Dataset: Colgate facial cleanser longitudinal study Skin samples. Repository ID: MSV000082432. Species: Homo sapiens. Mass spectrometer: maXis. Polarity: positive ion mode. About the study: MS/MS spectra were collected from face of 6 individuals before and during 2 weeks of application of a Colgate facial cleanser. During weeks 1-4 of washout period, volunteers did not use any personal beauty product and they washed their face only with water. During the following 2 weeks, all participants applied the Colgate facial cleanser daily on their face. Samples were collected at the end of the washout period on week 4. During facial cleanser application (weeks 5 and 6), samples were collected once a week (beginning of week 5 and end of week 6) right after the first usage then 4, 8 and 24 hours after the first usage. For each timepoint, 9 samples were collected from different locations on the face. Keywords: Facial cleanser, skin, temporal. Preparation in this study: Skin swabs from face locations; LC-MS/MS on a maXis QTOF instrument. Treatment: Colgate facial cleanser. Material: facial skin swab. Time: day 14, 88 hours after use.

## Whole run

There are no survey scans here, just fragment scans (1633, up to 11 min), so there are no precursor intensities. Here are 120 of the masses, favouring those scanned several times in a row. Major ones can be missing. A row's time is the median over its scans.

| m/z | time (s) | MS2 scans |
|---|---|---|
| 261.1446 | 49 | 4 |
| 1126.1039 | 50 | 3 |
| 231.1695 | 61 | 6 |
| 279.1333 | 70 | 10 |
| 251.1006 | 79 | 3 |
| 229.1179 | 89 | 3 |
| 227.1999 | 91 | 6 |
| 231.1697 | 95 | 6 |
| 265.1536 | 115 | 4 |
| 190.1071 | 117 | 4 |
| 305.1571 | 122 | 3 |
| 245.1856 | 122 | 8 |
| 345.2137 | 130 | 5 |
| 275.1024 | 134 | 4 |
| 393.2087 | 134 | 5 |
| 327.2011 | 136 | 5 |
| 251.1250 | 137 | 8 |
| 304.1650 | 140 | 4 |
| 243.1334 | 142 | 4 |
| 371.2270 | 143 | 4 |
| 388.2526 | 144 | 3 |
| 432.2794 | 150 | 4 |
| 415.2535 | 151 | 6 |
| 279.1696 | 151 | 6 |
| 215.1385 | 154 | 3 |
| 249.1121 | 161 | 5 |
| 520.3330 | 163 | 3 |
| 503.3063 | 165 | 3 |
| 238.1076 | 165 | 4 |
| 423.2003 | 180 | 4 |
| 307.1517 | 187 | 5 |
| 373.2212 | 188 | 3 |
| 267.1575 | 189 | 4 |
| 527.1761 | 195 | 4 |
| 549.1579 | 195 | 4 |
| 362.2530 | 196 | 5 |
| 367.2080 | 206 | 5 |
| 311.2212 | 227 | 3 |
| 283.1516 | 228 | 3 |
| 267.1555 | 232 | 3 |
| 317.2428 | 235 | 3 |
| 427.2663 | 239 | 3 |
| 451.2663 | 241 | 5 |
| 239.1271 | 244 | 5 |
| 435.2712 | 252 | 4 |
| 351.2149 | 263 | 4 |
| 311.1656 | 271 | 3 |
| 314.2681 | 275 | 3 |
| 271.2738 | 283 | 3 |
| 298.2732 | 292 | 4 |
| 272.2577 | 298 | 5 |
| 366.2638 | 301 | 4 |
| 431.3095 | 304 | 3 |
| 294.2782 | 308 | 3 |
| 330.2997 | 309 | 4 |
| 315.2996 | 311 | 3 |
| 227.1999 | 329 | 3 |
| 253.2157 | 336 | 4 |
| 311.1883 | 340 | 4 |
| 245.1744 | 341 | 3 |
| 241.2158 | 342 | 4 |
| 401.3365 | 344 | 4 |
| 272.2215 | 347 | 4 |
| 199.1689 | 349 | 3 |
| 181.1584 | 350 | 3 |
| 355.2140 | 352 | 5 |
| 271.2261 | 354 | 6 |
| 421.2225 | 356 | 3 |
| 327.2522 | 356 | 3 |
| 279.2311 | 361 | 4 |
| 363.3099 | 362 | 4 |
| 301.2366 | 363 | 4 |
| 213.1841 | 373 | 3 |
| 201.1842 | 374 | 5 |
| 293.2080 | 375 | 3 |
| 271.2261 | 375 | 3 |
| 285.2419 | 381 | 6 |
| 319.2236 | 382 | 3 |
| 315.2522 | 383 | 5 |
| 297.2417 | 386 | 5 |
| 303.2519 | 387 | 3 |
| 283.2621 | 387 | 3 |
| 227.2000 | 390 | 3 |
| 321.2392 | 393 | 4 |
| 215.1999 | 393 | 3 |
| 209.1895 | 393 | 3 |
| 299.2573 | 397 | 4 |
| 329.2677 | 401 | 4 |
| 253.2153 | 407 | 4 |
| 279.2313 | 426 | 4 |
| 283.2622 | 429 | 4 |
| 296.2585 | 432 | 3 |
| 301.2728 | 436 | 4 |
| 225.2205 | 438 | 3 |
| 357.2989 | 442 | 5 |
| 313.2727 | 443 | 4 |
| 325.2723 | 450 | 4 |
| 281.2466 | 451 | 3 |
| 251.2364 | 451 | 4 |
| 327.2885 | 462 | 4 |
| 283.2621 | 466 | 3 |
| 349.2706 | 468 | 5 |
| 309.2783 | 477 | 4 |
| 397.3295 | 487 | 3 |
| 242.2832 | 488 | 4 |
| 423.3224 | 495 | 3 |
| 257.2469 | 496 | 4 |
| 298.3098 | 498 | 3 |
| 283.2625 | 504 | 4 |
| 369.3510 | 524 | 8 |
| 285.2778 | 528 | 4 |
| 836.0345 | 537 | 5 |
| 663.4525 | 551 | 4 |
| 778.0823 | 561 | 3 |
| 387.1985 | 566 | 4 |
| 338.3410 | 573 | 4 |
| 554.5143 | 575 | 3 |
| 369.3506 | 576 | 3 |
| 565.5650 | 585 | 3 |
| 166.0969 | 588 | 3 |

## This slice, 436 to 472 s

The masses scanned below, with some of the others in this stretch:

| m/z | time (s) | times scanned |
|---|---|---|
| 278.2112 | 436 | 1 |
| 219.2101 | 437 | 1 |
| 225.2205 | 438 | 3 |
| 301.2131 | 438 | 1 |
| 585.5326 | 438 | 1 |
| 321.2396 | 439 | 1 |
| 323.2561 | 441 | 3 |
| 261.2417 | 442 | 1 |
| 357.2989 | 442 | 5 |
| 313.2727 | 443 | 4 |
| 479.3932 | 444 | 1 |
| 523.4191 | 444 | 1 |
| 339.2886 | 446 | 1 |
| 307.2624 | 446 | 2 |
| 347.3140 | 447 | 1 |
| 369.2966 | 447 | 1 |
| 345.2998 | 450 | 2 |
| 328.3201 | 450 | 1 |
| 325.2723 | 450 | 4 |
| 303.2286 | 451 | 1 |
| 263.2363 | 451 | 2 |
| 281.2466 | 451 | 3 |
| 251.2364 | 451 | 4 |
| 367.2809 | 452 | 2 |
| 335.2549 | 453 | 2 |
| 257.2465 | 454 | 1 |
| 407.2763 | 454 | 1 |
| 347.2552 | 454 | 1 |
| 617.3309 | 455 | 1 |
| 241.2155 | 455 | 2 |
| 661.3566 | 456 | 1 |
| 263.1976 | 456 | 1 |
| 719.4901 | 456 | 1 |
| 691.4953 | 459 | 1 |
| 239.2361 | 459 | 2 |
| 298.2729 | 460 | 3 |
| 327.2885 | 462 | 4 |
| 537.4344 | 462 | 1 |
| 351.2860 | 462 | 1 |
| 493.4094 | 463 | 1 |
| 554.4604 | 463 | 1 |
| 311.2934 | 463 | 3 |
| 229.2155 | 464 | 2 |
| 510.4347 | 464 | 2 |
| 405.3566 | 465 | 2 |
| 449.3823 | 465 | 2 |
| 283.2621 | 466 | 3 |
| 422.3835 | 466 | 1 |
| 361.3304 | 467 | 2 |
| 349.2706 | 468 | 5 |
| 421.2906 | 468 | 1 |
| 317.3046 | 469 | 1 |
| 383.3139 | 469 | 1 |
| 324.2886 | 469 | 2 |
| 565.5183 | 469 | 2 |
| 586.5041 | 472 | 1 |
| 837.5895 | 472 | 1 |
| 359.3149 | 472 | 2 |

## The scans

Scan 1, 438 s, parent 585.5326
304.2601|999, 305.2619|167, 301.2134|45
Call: The ion is C36H70N2NaO2+. Estimated probability 0.94.
Peaks: 304.2601 C18H35NNaO+

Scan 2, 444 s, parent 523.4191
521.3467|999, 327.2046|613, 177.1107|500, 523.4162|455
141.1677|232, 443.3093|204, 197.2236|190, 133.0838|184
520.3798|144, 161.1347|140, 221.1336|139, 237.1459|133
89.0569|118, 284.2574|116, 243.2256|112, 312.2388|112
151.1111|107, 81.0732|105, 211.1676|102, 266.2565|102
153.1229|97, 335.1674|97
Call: Likely formula C28H58O8 ([M+H]+, ion C28H59O8+). Some main peaks are unassigned, so the spectrum may be mixed.

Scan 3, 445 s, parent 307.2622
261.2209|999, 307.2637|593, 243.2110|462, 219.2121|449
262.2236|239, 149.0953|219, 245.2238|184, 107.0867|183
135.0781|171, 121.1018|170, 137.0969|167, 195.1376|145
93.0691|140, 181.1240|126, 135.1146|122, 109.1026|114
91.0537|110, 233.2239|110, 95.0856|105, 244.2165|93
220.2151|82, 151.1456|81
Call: The ion is C20H35O2+. Estimated probability 1.00. Class: Fatty Acyls.
Peaks: 307.2637 precursor; 261.2209 C18H29O+ loss of C2H6O; 243.2110 C18H27+; 219.2121 C16H27+ loss of C4H8O2; 195.1376 C12H19O2+; 149.0953 C10H13O+; 137.0969 C9H13O+; 121.1018 C9H13+; 107.0867 C8H11+; 95.0856 C7H11+; 93.0691 C7H9+; 91.0537 C7H7+

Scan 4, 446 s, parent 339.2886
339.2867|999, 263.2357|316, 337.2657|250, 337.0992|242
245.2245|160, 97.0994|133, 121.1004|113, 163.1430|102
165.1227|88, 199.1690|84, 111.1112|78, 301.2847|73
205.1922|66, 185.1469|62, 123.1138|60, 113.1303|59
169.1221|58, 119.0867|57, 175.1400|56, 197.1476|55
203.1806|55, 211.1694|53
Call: A weak lead: FA 18:2 ester of propylene glycol, C21H38O3, [M+H]+.

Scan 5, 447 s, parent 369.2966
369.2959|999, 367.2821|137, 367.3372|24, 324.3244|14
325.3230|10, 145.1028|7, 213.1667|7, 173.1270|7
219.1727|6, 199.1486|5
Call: Ion formula probably C22H41O4+. A better scan would help confirm this.

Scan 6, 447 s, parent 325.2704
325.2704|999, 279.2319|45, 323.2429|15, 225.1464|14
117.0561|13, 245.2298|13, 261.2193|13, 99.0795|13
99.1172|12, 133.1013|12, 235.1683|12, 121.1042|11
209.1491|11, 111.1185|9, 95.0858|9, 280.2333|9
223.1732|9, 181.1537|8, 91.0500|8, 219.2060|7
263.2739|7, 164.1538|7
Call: The ion is C20H37O3+. A better scan would help confirm this.

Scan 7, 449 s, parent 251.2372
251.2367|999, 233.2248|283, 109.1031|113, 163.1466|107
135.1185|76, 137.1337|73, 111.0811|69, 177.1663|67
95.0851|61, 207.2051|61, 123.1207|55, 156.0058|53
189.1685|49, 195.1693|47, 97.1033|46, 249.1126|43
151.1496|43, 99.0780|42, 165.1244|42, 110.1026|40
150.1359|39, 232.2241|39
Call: The ion is C17H31O+.

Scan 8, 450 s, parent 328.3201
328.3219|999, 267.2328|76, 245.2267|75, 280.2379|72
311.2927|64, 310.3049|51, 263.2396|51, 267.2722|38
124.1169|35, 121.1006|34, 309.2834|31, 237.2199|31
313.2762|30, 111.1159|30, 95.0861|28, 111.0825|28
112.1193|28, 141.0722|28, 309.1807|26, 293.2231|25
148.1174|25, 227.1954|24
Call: Ion formula probably C20H42NO2+.

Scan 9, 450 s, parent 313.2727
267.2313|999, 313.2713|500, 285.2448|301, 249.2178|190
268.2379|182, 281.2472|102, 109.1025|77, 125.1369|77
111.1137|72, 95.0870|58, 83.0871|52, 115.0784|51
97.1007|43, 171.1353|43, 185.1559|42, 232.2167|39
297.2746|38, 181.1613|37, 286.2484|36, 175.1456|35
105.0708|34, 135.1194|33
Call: The ion is C19H37O3+. A better scan would help confirm this. Estimated probability 0.97.
Peaks: 313.2713 precursor; 281.2472 C18H33O2+ loss of CH4O; 267.2313 C17H31O2+ loss of C2H6O; 97.1007 C7H13+

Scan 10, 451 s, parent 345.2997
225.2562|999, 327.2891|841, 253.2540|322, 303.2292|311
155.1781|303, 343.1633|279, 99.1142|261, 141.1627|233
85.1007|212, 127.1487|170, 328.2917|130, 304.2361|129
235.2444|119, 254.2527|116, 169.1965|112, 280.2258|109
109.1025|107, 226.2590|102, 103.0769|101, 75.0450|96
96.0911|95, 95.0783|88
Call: A weak lead: MG 17:0, C20H40O4, [M+H]+. Estimated probability 0.58.
Peaks: 327.2891 C20H39O3+ loss of H2O; 253.2540 C17H33O+ loss of C3H8O3; 225.2562 C16H33+; 155.1781 C11H23+; 141.1627 C10H21+; 127.1487 C9H19+; 85.1007 C6H13+; 75.0450 C3H7O2+

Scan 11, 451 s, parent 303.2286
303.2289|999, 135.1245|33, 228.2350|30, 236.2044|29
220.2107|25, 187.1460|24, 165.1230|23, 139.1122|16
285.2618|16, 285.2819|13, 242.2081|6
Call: The ion is C18H32NaO2+. Another ion of the same compound would help confirm this.

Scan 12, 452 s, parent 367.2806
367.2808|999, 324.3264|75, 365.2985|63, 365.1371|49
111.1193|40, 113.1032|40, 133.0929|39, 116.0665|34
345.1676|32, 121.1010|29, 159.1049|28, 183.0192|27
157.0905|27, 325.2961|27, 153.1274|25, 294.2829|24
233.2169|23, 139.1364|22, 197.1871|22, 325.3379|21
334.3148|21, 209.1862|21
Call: Elutes with scan 10, and the two masses fit one molecule, C20H40O4, as [M+H]+ there and [M+Na]+ here. That would make the ion C20H40NaO4+.

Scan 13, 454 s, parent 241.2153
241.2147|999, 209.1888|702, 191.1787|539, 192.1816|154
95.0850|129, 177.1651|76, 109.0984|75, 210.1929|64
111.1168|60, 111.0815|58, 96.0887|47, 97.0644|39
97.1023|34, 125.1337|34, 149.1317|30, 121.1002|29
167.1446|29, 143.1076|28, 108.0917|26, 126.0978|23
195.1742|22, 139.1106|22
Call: A weak lead: FA 14:1 methyl ester, C15H28O2, [M+H]+. Estimated probability 0.51.
Peaks: 241.2147 precursor; 209.1888 C14H25O+ loss of CH4O; 191.1787 C14H23+; 143.1076 C8H15O2+ loss of C7H14; 121.1002 C9H13+; 111.1168 C8H15+; 111.0815 C7H11O+; 97.1023 C7H13+; 97.0644 C6H9O+; 95.0850 C7H11+

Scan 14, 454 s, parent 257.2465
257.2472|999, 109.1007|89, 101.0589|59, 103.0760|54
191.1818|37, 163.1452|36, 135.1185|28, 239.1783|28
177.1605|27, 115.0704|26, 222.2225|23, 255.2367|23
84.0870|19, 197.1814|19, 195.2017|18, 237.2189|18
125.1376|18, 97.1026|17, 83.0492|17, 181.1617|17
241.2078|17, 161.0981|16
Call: The ion is C16H33O2+.

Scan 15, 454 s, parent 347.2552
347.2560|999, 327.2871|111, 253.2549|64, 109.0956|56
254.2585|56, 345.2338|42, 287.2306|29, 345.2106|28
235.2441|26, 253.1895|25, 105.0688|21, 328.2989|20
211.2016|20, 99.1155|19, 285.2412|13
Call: The ion is C20H36NaO3+. Another ion of the same compound would help confirm this.

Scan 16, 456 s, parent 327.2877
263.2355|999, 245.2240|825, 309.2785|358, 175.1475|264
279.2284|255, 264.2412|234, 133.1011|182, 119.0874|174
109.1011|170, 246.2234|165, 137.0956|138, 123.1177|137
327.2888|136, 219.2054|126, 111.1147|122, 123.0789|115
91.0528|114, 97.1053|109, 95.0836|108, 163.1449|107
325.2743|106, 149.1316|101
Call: The ion is C20H39O3+. Estimated probability 1.00. Class: Fatty Acyls.
Peaks: 327.2888 precursor; 309.2785 C20H37O2+ loss of H2O; 263.2355 C18H31O+; 245.2240 C18H29+; 175.1475 C13H19+; 149.1316 C11H17+; 137.0956 C9H13O+; 133.1011 C10H13+; 123.1177 C9H15+; 123.0789 C8H11O+; 109.1011 C8H13+; 91.0528 C7H7+

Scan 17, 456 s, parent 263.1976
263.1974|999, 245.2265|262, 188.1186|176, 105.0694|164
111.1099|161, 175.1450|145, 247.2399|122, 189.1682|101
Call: Elutes with scan 13, and the two masses fit one molecule, C15H28O2, as [M+H]+ there and [M+Na]+ here. So this ion is probably C15H28NaO2+.

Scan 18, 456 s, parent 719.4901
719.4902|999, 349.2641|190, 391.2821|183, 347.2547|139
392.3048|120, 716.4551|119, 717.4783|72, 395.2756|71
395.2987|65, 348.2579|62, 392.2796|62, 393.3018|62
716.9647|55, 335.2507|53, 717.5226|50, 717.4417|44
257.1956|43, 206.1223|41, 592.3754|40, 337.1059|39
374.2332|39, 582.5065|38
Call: Ion formula probably C36H72NaO12+. Another ion of the same compound would help confirm this.

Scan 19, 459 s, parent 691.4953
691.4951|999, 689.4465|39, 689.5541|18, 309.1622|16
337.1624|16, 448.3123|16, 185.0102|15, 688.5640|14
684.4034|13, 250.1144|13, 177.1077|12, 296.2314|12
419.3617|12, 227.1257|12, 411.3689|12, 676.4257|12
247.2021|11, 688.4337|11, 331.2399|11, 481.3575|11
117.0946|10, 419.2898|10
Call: Ion formula probably C35H72NaO11+. Another ion of the same compound would help confirm this.

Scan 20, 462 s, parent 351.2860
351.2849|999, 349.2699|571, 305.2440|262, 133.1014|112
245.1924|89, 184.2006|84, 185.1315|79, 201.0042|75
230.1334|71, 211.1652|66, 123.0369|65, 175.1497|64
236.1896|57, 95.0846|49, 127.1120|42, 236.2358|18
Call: Mass differences fit C2H6O to 305.2440. Fragments with one fitting formula: 133.1014 C10H13+.

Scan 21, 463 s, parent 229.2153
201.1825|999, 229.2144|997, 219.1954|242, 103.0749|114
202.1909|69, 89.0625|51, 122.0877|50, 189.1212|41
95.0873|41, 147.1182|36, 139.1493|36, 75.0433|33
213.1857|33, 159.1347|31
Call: The ion is C14H29O2+. A better scan would help confirm this. Some main peaks are unassigned, so the spectrum may be mixed.

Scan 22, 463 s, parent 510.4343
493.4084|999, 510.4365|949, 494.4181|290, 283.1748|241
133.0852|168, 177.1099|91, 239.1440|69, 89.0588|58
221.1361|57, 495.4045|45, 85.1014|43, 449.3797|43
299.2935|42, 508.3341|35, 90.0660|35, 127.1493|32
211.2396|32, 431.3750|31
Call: Tentatively CCCCCCCCCCCCCCCOCCOCCOCCOCCOCCOCCO or a related isomer (C27H56O7, [M+NH4]+). Estimated probability 0.61. Class: Organooxygen compounds.
Peaks: 510.4365 precursor; 493.4084 C27H57O7+ loss of NH3; 449.3797 C25H53O6+ loss of C2H7NO; 283.1748 C12H27O7+; 85.1014 C6H13+

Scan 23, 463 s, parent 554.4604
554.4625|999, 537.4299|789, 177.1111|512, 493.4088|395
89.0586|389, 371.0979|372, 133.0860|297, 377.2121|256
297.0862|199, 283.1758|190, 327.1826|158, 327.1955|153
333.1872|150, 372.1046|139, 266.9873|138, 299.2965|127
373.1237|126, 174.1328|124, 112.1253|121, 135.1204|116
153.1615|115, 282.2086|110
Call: The ion is C29H64NO8+. Another ion of the same compound would help confirm this.

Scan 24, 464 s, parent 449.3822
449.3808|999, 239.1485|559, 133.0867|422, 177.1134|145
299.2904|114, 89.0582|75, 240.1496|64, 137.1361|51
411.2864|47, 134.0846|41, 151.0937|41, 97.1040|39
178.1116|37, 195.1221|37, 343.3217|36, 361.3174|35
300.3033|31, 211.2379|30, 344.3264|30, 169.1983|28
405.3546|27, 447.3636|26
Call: Tentatively CCCCCCCCCCCCCCCOCCOCCOCCOCCOCCO or a related isomer (C25H52O6, [M+H]+). Estimated probability 0.55. Class: Organooxygen compounds.
Peaks: 449.3808 precursor; 405.3546 C23H49O5+ loss of C2H4O; 343.3217 C21H43O3+; 239.1485 C10H23O6+; 195.1221 C8H19O5+

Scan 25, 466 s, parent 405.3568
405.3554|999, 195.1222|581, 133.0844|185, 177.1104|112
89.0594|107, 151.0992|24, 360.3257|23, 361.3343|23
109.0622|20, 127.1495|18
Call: Tentatively 2-[2-[2-(2-pentadecoxyethoxy)ethoxy]ethoxy]ethanol, CCCCCCCCCCCCCCCOCCOCCOCCOCCO or a related isomer (C23H48O5, [M+H]+). Estimated probability 0.64. Class: Organooxygen compounds.
Peaks: 405.3554 precursor; 195.1222 C8H19O5+

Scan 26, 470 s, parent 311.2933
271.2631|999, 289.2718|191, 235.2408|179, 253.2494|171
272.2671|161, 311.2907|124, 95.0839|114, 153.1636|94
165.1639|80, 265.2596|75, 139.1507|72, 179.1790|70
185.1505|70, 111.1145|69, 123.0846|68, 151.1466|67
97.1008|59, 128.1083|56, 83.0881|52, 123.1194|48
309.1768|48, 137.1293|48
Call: The ion is C20H39O2+. Estimated probability 0.97.
Ranked candidates for C20H38O2 [M+H]+: oleyl acetate, CCCCCCCCC=CCCCCCCCCOC(C)=O 11%; Vaccenyl acetate, CCCCCCC=CCCCCCCCCCCOC(C)=O 7%; cyclopropyl 3-hexylundecanoate, CCCCCCCCC(CCCCCC)CC(=O)OC1CC1 7%; other 75%
Peaks: 311.2907 precursor; 271.2631 C17H35O2+ loss of C3H4; 235.2408 C17H31+ loss of C3H8O2; 179.1790 C13H23+; 165.1639 C12H21+; 153.1636 C11H21+; 151.1466 C11H19+; 97.1008 C7H13+

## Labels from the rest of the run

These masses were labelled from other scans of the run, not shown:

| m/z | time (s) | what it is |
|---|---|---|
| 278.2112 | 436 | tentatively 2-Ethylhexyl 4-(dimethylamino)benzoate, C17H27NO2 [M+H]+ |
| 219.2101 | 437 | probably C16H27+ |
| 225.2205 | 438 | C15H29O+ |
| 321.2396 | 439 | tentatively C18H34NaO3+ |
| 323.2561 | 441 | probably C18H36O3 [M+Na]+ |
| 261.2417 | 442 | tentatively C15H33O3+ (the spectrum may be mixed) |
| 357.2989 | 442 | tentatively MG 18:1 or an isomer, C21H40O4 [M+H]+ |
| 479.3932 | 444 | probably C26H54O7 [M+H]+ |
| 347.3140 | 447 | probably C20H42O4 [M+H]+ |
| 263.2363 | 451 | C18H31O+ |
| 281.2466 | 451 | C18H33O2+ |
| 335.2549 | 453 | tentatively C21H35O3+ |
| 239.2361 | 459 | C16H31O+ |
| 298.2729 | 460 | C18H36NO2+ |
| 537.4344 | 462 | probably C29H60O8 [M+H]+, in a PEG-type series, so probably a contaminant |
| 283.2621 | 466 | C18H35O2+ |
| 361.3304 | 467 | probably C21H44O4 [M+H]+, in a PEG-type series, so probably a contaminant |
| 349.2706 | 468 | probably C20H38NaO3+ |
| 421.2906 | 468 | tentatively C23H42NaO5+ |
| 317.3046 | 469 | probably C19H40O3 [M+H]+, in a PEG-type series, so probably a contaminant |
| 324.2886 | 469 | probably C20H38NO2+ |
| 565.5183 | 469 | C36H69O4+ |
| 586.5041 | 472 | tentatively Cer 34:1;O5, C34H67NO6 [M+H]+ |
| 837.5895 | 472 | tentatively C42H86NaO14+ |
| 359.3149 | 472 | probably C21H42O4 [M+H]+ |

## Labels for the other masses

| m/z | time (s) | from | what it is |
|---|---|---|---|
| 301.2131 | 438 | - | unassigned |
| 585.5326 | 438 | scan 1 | C36H70N2NaO2+ |
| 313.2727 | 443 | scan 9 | probably C19H37O3+ |
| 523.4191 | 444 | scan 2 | probably C28H58O8 [M+H]+ (the spectrum may be mixed) |
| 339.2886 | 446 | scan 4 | tentatively FA 18:2 ester of propylene glycol, C21H38O3 [M+H]+ |
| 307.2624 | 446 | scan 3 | C20H35O2+ |
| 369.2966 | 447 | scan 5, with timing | tentatively C22H41O4+, though it may just be [M+Na]+ of the molecule that gives 347.3140 (C20H42O4) |
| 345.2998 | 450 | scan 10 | tentatively MG 17:0, C20H40O4 [M+H]+ |
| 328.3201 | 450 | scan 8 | tentatively C20H42NO2+ |
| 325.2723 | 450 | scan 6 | probably C20H37O3+ |
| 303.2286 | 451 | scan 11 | probably C18H32NaO2+ |
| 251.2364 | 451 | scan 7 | probably C17H31O+ |
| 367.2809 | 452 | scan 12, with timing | probably [M+Na]+ of the molecule that gives 345.2998 (tentatively MG 17:0) |
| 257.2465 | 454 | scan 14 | probably C16H33O2+ |
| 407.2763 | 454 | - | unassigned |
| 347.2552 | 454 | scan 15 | probably C20H36NaO3+ |
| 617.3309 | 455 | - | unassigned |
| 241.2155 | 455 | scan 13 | tentatively FA 14:1 methyl ester, C15H28O2 [M+H]+ |
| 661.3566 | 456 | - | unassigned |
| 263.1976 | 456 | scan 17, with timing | probably [M+Na]+ of the molecule that gives 241.2155 (tentatively FA 14:1 methyl ester) |
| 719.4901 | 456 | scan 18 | tentatively C36H72NaO12+ |
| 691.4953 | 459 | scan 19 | tentatively C35H72NaO11+ |
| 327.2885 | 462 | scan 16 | C20H39O3+ |
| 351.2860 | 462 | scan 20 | unassigned |
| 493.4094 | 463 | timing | probably [M+H]+ of the molecule that gives 510.4347 (tentatively CCCCCCCCCCCCCCCOCCOCCOCCOCCOCCOCCO or an isomer), usually a lab contaminant |
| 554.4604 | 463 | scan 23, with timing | probably [M+NH4]+ of the molecule that gives 537.4344 (C29H60O8), in a PEG-type series, so probably a contaminant |
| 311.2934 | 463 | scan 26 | C20H39O2+ |
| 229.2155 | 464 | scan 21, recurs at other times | probably C14H29O2+ (the spectrum may be mixed) (perhaps background, or a peak's tail) |
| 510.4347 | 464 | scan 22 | tentatively CCCCCCCCCCCCCCCOCCOCCOCCOCCOCCOCCO or an isomer, C27H56O7 [M+NH4]+, usually a lab contaminant |
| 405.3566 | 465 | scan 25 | tentatively 2-[2-[2-(2-pentadecoxyethoxy)ethoxy]ethoxy]ethanol or an isomer, C23H48O5 [M+H]+, usually a lab contaminant |
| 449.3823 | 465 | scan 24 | tentatively CCCCCCCCCCCCCCCOCCOCCOCCOCCOCCO or an isomer, C25H52O6 [M+H]+, usually a lab contaminant |
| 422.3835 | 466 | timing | probably [M+NH4]+ of the molecule that gives 405.3566 (C23H48O5), usually a lab contaminant |
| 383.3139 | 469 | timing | probably [M+Na]+ of the molecule that gives 361.3304 (C21H44O4), in a PEG-type series, so probably a contaminant |

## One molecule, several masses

- At 450 s, 2 masses probably come from one molecule, tentatively MG 17:0 (C20H40O4): 345.2998 [M+H]+ and 367.2809 [M+Na]+.
- At 455 s, 2 masses probably come from one molecule, tentatively FA 14:1 methyl ester (C15H28O2): 241.2155 [M+H]+ and 263.1976 [M+Na]+.
- At 462 s, 2 masses probably come from one molecule, C29H60O8, in a PEG-type series, so probably a contaminant: 537.4344 [M+H]+ and 554.4604 [M+NH4]+.
- At 464 s, 2 masses probably come from one molecule, tentatively CCCCCCCCCCCCCCCOCCOCCOCCOCCOCCOCCO or an isomer (C27H56O7), usually a lab contaminant: 510.4347 [M+NH4]+ and 493.4094 [M+H]+.
- At 465 s, 2 masses probably come from one molecule, tentatively 2-[2-[2-(2-pentadecoxyethoxy)ethoxy]ethoxy]ethanol or an isomer (C23H48O5), usually a lab contaminant: 405.3566 [M+H]+ and 422.3835 [M+NH4]+.
- At 467 s, 2 masses probably come from one molecule, C21H44O4, in a PEG-type series, so probably a contaminant: 361.3304 [M+H]+ and 383.3139 [M+Na]+.